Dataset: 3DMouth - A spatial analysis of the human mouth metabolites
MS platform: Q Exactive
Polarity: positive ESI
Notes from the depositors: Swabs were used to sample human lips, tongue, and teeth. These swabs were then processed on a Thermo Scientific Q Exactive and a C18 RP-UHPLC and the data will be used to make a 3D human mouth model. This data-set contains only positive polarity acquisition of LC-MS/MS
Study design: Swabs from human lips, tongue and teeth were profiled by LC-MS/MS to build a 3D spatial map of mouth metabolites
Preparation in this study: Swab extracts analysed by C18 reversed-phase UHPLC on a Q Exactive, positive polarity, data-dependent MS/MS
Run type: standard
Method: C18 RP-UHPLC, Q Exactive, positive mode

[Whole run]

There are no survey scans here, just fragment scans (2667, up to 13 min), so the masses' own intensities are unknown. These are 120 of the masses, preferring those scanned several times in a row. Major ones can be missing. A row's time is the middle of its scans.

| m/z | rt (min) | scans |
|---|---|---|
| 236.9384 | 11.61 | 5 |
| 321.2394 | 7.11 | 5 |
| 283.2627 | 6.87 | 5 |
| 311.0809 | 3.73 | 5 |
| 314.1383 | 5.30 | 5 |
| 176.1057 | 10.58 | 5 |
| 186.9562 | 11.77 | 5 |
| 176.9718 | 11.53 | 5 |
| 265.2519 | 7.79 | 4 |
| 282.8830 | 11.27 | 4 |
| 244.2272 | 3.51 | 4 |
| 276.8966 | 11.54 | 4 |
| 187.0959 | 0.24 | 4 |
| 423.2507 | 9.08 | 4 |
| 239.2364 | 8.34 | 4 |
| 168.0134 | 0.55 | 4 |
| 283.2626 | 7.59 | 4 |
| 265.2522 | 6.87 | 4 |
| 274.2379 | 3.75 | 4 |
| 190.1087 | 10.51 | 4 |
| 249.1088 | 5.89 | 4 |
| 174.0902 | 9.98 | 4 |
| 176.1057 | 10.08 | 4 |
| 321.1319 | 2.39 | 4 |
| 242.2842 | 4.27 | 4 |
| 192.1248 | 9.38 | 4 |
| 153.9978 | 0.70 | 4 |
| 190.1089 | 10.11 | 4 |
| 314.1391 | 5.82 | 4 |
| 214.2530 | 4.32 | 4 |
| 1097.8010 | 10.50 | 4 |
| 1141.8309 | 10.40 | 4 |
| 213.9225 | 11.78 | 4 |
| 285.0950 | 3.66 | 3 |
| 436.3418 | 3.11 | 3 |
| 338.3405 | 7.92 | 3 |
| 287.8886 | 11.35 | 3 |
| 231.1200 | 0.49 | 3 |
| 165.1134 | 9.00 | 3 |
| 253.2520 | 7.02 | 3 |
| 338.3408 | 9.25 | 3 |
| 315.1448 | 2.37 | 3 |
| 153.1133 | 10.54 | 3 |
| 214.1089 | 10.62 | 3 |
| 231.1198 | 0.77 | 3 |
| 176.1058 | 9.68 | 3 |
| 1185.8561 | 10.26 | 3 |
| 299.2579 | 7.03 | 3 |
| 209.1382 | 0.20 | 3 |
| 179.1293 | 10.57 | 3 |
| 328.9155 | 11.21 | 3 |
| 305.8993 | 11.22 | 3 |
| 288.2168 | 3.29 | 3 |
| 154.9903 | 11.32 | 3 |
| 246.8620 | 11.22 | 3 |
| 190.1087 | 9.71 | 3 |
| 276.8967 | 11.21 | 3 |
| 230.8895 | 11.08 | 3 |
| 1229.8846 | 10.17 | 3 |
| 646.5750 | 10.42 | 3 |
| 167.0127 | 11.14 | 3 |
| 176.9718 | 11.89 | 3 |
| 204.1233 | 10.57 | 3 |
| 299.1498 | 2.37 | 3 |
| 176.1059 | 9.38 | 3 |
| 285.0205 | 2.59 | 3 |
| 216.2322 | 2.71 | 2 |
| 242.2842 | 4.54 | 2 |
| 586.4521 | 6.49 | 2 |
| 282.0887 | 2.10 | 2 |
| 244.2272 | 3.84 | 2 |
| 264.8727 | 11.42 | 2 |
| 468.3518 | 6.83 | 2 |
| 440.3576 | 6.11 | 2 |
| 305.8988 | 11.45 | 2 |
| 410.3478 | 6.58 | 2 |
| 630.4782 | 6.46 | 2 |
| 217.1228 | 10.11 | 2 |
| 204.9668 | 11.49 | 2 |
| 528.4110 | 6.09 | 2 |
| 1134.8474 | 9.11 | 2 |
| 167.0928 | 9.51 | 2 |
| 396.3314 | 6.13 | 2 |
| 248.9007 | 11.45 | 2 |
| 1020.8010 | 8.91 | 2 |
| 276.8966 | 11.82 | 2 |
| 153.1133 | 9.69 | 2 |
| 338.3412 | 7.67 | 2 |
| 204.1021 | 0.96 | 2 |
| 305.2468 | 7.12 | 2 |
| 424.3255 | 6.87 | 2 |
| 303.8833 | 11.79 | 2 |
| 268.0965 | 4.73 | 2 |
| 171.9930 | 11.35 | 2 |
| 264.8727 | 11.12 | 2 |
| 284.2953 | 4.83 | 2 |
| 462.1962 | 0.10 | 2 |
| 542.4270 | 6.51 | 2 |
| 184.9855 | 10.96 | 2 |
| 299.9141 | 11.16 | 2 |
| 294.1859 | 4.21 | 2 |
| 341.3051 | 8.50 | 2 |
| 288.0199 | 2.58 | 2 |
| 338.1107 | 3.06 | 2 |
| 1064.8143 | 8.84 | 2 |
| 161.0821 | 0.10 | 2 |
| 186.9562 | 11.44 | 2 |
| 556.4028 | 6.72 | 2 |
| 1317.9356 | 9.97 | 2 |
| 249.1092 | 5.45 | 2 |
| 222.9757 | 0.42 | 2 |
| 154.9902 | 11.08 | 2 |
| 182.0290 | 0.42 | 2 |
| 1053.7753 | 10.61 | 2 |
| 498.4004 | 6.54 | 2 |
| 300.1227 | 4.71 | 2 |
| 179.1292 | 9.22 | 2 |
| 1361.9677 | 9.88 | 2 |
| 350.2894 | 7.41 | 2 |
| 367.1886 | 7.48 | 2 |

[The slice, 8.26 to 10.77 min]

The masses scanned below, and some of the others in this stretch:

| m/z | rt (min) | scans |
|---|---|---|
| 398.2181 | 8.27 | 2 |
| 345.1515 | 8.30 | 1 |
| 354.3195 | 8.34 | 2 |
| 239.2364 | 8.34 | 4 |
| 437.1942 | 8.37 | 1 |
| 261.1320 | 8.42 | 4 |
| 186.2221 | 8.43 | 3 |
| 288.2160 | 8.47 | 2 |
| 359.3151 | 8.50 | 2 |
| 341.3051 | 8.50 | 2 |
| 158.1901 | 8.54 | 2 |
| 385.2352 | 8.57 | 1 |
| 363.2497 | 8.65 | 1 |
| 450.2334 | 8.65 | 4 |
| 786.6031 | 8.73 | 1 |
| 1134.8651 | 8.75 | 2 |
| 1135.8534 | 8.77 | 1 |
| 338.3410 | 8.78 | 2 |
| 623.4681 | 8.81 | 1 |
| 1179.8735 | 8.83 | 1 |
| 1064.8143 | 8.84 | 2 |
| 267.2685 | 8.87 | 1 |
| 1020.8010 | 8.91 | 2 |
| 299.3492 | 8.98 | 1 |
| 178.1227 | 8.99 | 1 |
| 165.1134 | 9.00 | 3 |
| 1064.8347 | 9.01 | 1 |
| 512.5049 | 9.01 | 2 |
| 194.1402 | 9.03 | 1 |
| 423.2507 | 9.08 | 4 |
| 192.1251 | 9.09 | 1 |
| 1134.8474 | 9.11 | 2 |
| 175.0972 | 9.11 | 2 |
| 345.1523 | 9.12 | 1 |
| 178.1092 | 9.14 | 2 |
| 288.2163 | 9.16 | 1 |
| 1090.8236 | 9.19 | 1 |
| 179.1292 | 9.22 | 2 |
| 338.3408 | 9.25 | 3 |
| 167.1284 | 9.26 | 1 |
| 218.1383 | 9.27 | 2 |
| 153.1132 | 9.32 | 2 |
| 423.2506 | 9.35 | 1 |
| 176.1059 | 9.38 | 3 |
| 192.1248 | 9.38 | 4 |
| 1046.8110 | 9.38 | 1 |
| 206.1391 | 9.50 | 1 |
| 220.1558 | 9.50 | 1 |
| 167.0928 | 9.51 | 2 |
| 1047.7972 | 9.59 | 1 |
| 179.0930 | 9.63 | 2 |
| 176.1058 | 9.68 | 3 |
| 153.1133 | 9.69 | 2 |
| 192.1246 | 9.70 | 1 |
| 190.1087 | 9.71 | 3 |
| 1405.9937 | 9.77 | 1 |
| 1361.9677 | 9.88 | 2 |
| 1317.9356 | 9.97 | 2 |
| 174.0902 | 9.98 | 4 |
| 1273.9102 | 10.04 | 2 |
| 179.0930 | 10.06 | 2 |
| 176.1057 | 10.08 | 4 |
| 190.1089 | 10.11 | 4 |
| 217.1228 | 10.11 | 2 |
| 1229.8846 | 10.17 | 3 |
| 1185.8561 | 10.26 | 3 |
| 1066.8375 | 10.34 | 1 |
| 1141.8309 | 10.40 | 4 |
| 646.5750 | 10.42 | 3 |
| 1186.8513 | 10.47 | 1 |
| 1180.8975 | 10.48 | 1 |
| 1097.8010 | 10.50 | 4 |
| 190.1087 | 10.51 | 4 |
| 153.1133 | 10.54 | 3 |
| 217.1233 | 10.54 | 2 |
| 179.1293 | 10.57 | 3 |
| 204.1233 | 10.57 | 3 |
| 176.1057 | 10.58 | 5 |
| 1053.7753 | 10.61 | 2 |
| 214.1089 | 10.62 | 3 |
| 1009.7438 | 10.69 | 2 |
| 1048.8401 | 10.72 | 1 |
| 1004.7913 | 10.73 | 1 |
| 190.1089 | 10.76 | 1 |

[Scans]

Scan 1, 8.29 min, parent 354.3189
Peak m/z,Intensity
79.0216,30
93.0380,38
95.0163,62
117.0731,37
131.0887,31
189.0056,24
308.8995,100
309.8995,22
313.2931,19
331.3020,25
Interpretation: No annotation.

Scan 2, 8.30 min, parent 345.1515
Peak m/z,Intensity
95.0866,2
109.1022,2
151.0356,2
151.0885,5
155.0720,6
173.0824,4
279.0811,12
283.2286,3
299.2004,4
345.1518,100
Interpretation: Small ions: 109.1022 C8H13+, 95.0866 C7H11+.

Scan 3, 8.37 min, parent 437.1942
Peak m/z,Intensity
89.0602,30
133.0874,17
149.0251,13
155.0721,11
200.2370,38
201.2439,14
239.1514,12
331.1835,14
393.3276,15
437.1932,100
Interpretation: Small ions: 89.0602 C4H9O2+.

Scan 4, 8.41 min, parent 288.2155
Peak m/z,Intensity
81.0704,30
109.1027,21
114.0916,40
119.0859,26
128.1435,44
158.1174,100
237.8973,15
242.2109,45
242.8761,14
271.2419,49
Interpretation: Best ion formula, uncertain: C15H30NO4+.
Peaks: m/z 242.2109 C14H28NO2+ (loss of CH2O2) | m/z 158.1174 C8H16NO2+ (loss of C7H14O2) | m/z 128.1435 C8H18N+ (loss of C7H12O4) | m/z 119.0859 C9H11+ | m/z 114.0916 C6H12NO+ (loss of C9H18O3) | m/z 109.1027 C8H13+ (loss of C7H17NO4) | m/z 81.0704 C6H9+

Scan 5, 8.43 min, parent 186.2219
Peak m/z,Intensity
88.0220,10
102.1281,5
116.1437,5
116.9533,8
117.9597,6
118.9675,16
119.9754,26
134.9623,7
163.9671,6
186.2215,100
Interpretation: Best ion formula, uncertain: C12H28N+. A better scan would help confirm this.

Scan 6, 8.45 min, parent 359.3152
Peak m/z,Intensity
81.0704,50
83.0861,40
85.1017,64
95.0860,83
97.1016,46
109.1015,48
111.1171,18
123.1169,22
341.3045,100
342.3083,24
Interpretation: Tentative: MG 18:0 (C21H42O4, [M+H]+). Class: monoacylglycerol.
Peaks: m/z 341.3045 C21H41O3+ (loss of H2O) | m/z 123.1169 C9H15+ | m/z 111.1171 C8H15+ | m/z 109.1015 C8H13+ | m/z 97.1016 C7H13+ | m/z 95.0860 C7H11+ | m/z 85.1017 C6H13+ | m/z 83.0861 C6H11+ | m/z 81.0704 C6H9+

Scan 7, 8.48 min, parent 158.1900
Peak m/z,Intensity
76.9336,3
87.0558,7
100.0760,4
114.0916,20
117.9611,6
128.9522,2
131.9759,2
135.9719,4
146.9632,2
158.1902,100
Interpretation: No annotation.

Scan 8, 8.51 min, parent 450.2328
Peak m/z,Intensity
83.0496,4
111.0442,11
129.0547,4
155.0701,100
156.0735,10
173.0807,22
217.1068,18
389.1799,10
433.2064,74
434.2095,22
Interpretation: Likely 1,4,7,14,17,20-hexaoxacyclohexacosane-8,13,21,26-tetrone, O=C1CCCCC(=O)OCCOCCOC(=O)CCCCC(=O)OCCOCCO1 (C20H32O10, [M+NH4]+).
Candidates for C20H32O10 [M+NH4]+, with the chance of each: 1,4,7,14,17,20-hexaoxacyclohexacosane-8,13,21,26-tetrone, O=C1CCCCC(=O)OCCOCCOC(=O)CCCCC(=O)OCCOCCO1 (74%) | none of these (26%)
Peaks: m/z 433.2064 C20H33O10+ (loss of NH3) | m/z 389.1799 C18H29O9+ (loss of C2H7NO) | m/z 217.1068 C10H17O5+ | m/z 173.0807 C8H13O4+ | m/z 155.0701 C8H11O3+ | m/z 129.0547 C6H9O3+ | m/z 111.0442 C6H7O2+ | m/z 83.0496 C5H7O+

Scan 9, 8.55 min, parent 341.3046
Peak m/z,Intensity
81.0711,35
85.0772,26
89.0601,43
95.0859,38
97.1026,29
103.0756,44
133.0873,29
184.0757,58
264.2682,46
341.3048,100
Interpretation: Appears at about the same time as scan 6, and together they fit one molecule, C21H42O4, as [M+H]+ there and [M+H-H2O]+ here. Going by this scan only: Small ions: 97.1026 C7H13+, 89.0601 C4H9O2+, 85.0772 C4H9N2+, 81.0711 C6H9+.

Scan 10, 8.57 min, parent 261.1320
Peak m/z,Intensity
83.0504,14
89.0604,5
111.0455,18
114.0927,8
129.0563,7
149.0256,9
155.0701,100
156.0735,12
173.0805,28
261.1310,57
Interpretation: Likely magnesium adduct ion: MgC12H19N3O2+.

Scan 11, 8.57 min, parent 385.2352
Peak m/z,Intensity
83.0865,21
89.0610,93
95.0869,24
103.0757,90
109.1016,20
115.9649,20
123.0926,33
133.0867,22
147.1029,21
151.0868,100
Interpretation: Ion C22H34NaO4+, likely [M+Na]+ of C22H34O4; structure open. A better scan would help confirm this.
Candidates for C22H34O4 [M+Na]+, with the chance of each: Diheptyl phthalate, CCCCCCCOC(=O)c1ccccc1C(=O)OCCCCCCC (9%) | diheptyl benzene-1,4-dicarboxylate, CCCCCCCOC(=O)c1ccc(C(=O)OCCCCCCC)cc1 (6%) | Diisoheptyl phthalate, CC(C)CCCCOC(=O)c1ccccc1C(=O)OCCCCC(C)C (4%) | none of these (81%)
Peaks: m/z 147.1029 C7H15O3+ | m/z 109.1016 C8H13+ | m/z 103.0757 C5H11O2+ | m/z 95.0869 C7H11+ | m/z 83.0865 C6H11+

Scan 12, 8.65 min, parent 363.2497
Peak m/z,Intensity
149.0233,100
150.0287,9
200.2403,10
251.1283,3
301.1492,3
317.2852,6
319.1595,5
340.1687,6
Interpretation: [M+H]+ of C22H34O4; a weak lead is Diheptyl phthalate, CCCCCCCOC(=O)c1ccccc1C(=O)OCCCCCCC or something close to it.
Candidates for C22H34O4 [M+H]+, with the chance of each: Diheptyl phthalate, CCCCCCCOC(=O)c1ccccc1C(=O)OCCCCCCC (14%) | Diisoheptyl phthalate, CC(C)CCCCOC(=O)c1ccccc1C(=O)OCCCCC(C)C (5%) | 2-O-nonyl 1-O-pentyl benzene-1,2-dicarboxylate, CCCCCCCCCOC(=O)c1ccccc1C(=O)OCCCCC (4%) | 2-tetradecoxycarbonylbenzoic acid, CCCCCCCCCCCCCCOC(=O)c1ccccc1C(=O)O (3%) | none of these (74%)
Peaks: m/z 149.0233 C8H5O3+

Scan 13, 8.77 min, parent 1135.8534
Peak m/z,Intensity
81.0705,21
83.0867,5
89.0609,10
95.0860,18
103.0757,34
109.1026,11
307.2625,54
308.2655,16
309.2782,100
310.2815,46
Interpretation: Small ions: 109.1026 C8H13+, 89.0609 C4H9O2+.

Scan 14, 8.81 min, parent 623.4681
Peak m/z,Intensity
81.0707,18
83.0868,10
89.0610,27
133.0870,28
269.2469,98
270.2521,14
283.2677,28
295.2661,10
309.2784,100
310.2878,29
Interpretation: Small ions: 89.0610 C4H9O2+, 83.0868 C6H11+, 81.0707 C6H9+.

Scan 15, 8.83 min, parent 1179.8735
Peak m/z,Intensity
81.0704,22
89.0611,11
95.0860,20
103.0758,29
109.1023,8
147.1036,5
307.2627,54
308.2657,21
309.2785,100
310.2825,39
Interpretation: Small ions: 109.1023 C8H13+, 89.0611 C4H9O2+.

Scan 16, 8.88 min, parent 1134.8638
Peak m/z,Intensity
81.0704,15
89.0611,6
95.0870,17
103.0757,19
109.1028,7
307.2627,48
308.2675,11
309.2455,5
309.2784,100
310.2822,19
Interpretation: Small ions: 109.1028 C8H13+, 95.0870 C7H11+, 89.0611 C4H9O2+.

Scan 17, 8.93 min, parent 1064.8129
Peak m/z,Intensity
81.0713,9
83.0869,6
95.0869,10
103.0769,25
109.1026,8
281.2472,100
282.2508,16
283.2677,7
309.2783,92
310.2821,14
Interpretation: Small ions: 109.1026 C8H13+, 95.0869 C7H11+, 83.0869 C6H11+, 81.0713 C6H9+.

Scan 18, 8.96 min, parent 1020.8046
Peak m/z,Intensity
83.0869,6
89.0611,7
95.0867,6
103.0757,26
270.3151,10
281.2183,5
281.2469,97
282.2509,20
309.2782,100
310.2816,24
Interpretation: Small ions: 95.0867 C7H11+, 89.0611 C4H9O2+, 83.0869 C6H11+.

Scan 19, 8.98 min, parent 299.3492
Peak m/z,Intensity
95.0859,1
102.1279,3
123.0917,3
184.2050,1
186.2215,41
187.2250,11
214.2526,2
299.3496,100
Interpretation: Best ion formula, uncertain: C20H44N+. The selected precursor is its M+1 isotope peak.

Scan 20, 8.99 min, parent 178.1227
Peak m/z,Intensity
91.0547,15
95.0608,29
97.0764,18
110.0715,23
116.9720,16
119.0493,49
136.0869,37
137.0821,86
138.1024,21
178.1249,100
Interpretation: Composition C11H16NO+; not identified further.

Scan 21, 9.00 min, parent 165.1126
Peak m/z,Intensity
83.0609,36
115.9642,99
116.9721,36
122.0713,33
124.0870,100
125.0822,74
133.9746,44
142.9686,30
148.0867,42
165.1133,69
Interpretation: Best ion formula, uncertain: C8H13N4+.
Peaks: m/z 165.1133 C8H13N4+ precursor | m/z 148.0867 C8H10N3+ (loss of NH3) | m/z 125.0822 C5H9N4+ (loss of C3H4) | m/z 124.0870 C6H10N3+ (loss of C2H3N) | m/z 122.0713 C6H8N3+ (loss of C2H5N) | m/z 83.0609 C4H7N2+ (loss of C4H6N2)

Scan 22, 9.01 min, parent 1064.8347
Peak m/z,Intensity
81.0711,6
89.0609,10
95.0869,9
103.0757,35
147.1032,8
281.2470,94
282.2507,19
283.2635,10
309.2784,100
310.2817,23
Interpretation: Small ions: 95.0869 C7H11+, 89.0609 C4H9O2+, 81.0711 C6H9+.

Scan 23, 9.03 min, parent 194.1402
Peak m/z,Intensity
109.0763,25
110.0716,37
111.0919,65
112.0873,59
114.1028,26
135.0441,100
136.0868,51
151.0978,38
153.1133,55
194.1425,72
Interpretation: Composition C9H16N5+; not identified further.
Peaks: m/z 194.1425 C9H16N5+ precursor | m/z 153.1133 C7H13N4+ (loss of C2H3N) | m/z 151.0978 C7H11N4+ (loss of C2H5N) | m/z 136.0868 C7H10N3+ (loss of C2H6N2) | m/z 114.1028 C5H12N3+ (loss of C4H4N2) | m/z 112.0873 C5H10N3+ (loss of C4H6N2) | m/z 111.0919 C6H11N2+ (loss of C3H5N3) | m/z 110.0716 C5H8N3+ (loss of C4H8N2) | m/z 109.0763 C6H9N2+ (loss of C3H7N3)

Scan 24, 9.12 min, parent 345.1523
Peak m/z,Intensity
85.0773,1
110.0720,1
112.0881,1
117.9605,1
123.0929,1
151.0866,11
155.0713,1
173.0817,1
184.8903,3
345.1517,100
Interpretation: Best ion formula, uncertain: C14H26NaO8+. This ion alone may not settle the call.

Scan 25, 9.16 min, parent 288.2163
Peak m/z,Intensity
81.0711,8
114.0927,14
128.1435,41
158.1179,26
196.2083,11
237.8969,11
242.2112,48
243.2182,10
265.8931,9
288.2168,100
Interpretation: Best ion formula, uncertain: C15H30NO4+. A better scan would help confirm this.
Peaks: m/z 288.2168 C15H30NO4+ precursor | m/z 242.2112 C14H28NO2+ (loss of CH2O2) | m/z 196.2083 C13H26N+ (loss of C2H4O4) | m/z 158.1179 C8H16NO2+ (loss of C7H14O2) | m/z 128.1435 C8H18N+ (loss of C7H12O4) | m/z 114.0927 C6H12NO+ (loss of C9H18O3) | m/z 81.0711 C6H9+

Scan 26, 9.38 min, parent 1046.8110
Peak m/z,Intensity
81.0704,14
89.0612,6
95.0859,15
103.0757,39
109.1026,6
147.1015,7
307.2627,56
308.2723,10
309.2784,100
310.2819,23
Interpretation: Small ions: 109.1026 C8H13+, 89.0612 C4H9O2+.

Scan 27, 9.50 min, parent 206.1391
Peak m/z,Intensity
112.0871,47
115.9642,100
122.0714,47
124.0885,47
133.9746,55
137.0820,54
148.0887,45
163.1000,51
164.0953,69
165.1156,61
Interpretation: Unknown.

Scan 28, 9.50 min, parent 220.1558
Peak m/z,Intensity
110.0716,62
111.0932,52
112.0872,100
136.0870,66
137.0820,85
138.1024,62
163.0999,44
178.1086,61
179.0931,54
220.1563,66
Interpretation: Best ion formula, uncertain: C11H18N5+.
Peaks: m/z 220.1563 C11H18N5+ precursor | m/z 178.1086 C8H12N5+ (loss of C3H6) | m/z 163.0999 C8H11N4+ (loss of C3H7N) | m/z 138.1024 C7H12N3+ (loss of C4H6N2) | m/z 137.0820 C6H9N4+ (loss of C5H9N) | m/z 136.0870 C7H10N3+ (loss of C4H8N2) | m/z 112.0872 C5H10N3+ (loss of C6H8N2) | m/z 111.0932 C6H11N2+ (loss of C5H7N3) | m/z 110.0716 C5H8N3+ (loss of C6H10N2)

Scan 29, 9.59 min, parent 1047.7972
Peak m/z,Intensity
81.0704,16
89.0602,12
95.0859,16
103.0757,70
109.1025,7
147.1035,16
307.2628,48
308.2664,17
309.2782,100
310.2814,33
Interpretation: Small ions: 109.1025 C8H13+, 89.0602 C4H9O2+.

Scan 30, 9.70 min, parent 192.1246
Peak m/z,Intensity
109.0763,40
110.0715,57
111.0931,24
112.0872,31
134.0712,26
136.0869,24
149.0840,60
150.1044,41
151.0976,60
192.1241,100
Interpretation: Best ion formula, uncertain: C9H14N5+.
Peaks: m/z 192.1241 C9H14N5+ precursor | m/z 151.0976 C7H11N4+ (loss of C2H3N) | m/z 150.1044 C8H12N3+ (loss of CH2N2) | m/z 149.0840 C7H9N4+ (loss of C2H5N) | m/z 136.0869 C7H10N3+ (loss of C2H4N2) | m/z 134.0712 C7H8N3+ (loss of C2H6N2) | m/z 112.0872 C5H10N3+ (loss of C4H4N2) | m/z 111.0931 C6H11N2+ (loss of C3H3N3) | m/z 110.0715 C5H8N3+ (loss of C4H6N2) | m/z 109.0763 C6H9N2+ (loss of C3H5N3)

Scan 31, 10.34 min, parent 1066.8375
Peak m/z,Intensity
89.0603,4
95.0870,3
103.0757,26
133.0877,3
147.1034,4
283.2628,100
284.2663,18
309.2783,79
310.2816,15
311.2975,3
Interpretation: Ion C58H116NO15+, likely [M+NH4]+ of C58H112O15; structure open.
Candidates for C58H112O15 [M+NH4]+, with the chance of each: CCCCCCCCC=CCCCCCCCC(=O)OCCOCCOCCOCCOCCOCCOCCOCCOCCOCCOCCOCCOC(=O)CCCCCCCCCCCCCCC (in silico) (18%) | none of these (82%)
Peaks: m/z 309.2783 C20H37O2+ | m/z 283.2628 C18H35O2+ | m/z 147.1034 C7H15O3+ | m/z 103.0757 C5H11O2+

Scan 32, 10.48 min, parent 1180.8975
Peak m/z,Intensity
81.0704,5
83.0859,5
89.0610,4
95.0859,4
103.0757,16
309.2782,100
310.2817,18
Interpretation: Best ion formula, uncertain: C64H126NO17+.
Candidates for C64H122O17 [M+NH4]+, with the chance of each: CCCCCCCCC=CCCCCCCCC(=O)OCCOCCOCCOCCOCCOCCOCCOCCOCCOCCOCCOCCOCCOCCOC(=O)CCCCCCCC=CCCCCCCCC (in silico) (17%) | none of these (83%)
Peaks: m/z 309.2782 C20H37O2+ | m/z 103.0757 C5H11O2+ | m/z 83.0859 C6H11+ | m/z 81.0704 C6H9+

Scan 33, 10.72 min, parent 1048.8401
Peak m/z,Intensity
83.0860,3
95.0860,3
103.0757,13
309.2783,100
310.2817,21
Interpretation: Ion C58H114NO14+, likely [M+NH4]+ of C58H110O14; structure open.
Candidates for C58H110O14 [M+NH4]+, with the chance of each: CCCCCCCCC=CCCCCCCCC(=O)OCCOCCOCCOCCOCCOCCOCCOCCOCCOCCOCCOC(=O)CCCCCCCC=CCCCCCCCC (in silico) (20%) | none of these (80%)
Peaks: m/z 309.2783 C20H37O2+ | m/z 103.0757 C5H11O2+

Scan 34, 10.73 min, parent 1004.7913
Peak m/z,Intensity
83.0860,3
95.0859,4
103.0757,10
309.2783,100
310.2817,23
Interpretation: Best ion formula, uncertain: C56H110NO13+. A better scan would help confirm this.
Peaks: m/z 309.2783 C20H37O2+ | m/z 103.0757 C5H11O2+

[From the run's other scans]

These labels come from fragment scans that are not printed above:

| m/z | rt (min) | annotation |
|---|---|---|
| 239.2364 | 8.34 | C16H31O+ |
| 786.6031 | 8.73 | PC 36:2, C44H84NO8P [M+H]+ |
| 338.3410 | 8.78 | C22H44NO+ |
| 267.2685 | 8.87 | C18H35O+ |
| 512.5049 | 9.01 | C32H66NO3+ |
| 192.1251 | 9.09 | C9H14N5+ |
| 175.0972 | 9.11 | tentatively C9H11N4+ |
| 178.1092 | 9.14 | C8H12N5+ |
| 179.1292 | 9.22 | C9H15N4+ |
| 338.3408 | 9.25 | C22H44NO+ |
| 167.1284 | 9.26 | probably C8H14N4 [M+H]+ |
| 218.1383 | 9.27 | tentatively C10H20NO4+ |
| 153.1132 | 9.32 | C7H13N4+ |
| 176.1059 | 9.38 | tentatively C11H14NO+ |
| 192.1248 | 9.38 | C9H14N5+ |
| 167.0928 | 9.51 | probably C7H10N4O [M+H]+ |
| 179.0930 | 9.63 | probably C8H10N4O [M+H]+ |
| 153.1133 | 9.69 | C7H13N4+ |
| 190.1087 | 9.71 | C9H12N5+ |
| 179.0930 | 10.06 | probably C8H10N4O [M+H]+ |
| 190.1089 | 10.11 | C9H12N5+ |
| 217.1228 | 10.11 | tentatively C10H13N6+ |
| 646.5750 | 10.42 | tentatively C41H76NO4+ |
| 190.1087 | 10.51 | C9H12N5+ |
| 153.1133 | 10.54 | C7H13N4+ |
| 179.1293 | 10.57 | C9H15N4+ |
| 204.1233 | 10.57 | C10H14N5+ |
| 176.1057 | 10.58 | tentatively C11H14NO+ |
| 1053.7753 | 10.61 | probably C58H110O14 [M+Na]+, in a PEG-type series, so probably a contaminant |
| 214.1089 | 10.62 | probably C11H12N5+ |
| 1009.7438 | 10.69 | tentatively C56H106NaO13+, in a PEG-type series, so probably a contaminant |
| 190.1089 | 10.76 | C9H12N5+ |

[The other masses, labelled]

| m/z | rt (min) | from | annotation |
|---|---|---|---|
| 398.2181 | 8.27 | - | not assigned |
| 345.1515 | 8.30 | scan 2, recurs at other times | not assigned (perhaps background, or a peak's tail) |
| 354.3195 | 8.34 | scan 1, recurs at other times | not assigned (perhaps background, or a peak's tail) |
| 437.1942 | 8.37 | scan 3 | not assigned |
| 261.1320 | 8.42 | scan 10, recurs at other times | probably a magnesium adduct ion (perhaps background, or a peak's tail) |
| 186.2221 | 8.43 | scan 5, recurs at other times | tentatively C12H28N+ (perhaps background, or a peak's tail) |
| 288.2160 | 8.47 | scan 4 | tentatively C15H30NO4+ |
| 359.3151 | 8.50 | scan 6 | tentatively MG 18:0 or an isomer, C21H42O4 [M+H]+ |
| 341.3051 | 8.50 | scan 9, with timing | probably [M+H-H2O]+ of the molecule that gives 359.3151 (tentatively MG 18:0 or an isomer) |
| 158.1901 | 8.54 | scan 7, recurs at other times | not assigned (perhaps background, or a peak's tail) |
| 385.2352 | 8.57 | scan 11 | probably C22H34O4 [M+Na]+ |
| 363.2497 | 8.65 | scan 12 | tentatively Diheptyl phthalate or an isomer, C22H34O4 [M+H]+, usually a lab contaminant |
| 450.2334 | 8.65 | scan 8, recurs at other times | likely 1,4,7,14,17,20-hexaoxacyclohexacosane-8,13,21,26-tetrone, C20H32O10 [M+NH4]+, usually a lab contaminant (perhaps background, or a peak's tail) |
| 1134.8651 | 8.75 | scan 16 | not assigned |
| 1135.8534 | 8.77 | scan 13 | not assigned |
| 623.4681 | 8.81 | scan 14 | not assigned |
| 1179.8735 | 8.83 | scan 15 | not assigned |
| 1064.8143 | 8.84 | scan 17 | not assigned |
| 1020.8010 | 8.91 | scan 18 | not assigned |
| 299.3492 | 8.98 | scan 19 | perhaps an isotope peak of C20H44N+ |
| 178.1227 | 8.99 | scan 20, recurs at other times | probably C11H16NO+ (perhaps background, or a peak's tail) |
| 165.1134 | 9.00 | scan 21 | tentatively C8H13N4+ |
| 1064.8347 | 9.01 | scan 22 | not assigned |
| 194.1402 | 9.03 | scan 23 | C9H16N5+ |
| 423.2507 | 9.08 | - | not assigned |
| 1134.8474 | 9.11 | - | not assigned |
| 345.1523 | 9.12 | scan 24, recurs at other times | tentatively C14H26NaO8+ (perhaps background, or a peak's tail) |
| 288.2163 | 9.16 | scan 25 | tentatively C15H30NO4+ |
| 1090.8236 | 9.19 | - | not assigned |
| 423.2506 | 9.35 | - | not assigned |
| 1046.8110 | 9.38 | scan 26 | not assigned |
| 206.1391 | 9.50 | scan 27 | not assigned |
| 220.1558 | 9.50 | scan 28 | tentatively C11H18N5+ |
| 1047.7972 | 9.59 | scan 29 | not assigned |
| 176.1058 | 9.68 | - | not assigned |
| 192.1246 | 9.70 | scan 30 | tentatively C9H14N5+ |
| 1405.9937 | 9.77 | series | likely an ethoxylated polymer, one of a series with steps of C2H4O |
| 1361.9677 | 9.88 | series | likely an ethoxylated polymer, one of a series with steps of C2H4O |
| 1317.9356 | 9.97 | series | likely an ethoxylated polymer, one of a series with steps of C2H4O |
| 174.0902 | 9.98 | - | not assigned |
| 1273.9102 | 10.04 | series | likely an ethoxylated polymer, one of a series with steps of C2H4O |
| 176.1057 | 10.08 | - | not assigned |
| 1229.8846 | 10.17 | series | likely an ethoxylated polymer, one of a series with steps of C2H4O |
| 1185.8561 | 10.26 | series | likely an ethoxylated polymer, one of a series with steps of C2H4O |
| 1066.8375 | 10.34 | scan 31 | probably C58H112O15 [M+NH4]+ |
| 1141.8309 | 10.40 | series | likely an ethoxylated polymer, one of a series with steps of C2H4O |
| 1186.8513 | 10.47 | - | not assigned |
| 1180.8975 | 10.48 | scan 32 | tentatively C64H126NO17+ |
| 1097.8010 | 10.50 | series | likely an ethoxylated polymer, one of a series with steps of C2H4O |
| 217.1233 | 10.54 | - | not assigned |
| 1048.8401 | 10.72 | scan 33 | probably C58H110O14 [M+NH4]+ |
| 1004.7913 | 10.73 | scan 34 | tentatively C56H110NO13+ |

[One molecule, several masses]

- At 8.50 min, 2 masses probably come from one molecule, tentatively MG 18:0 or an isomer (C21H42O4): 359.3151 [M+H]+ and 341.3051 [M+H-H2O]+.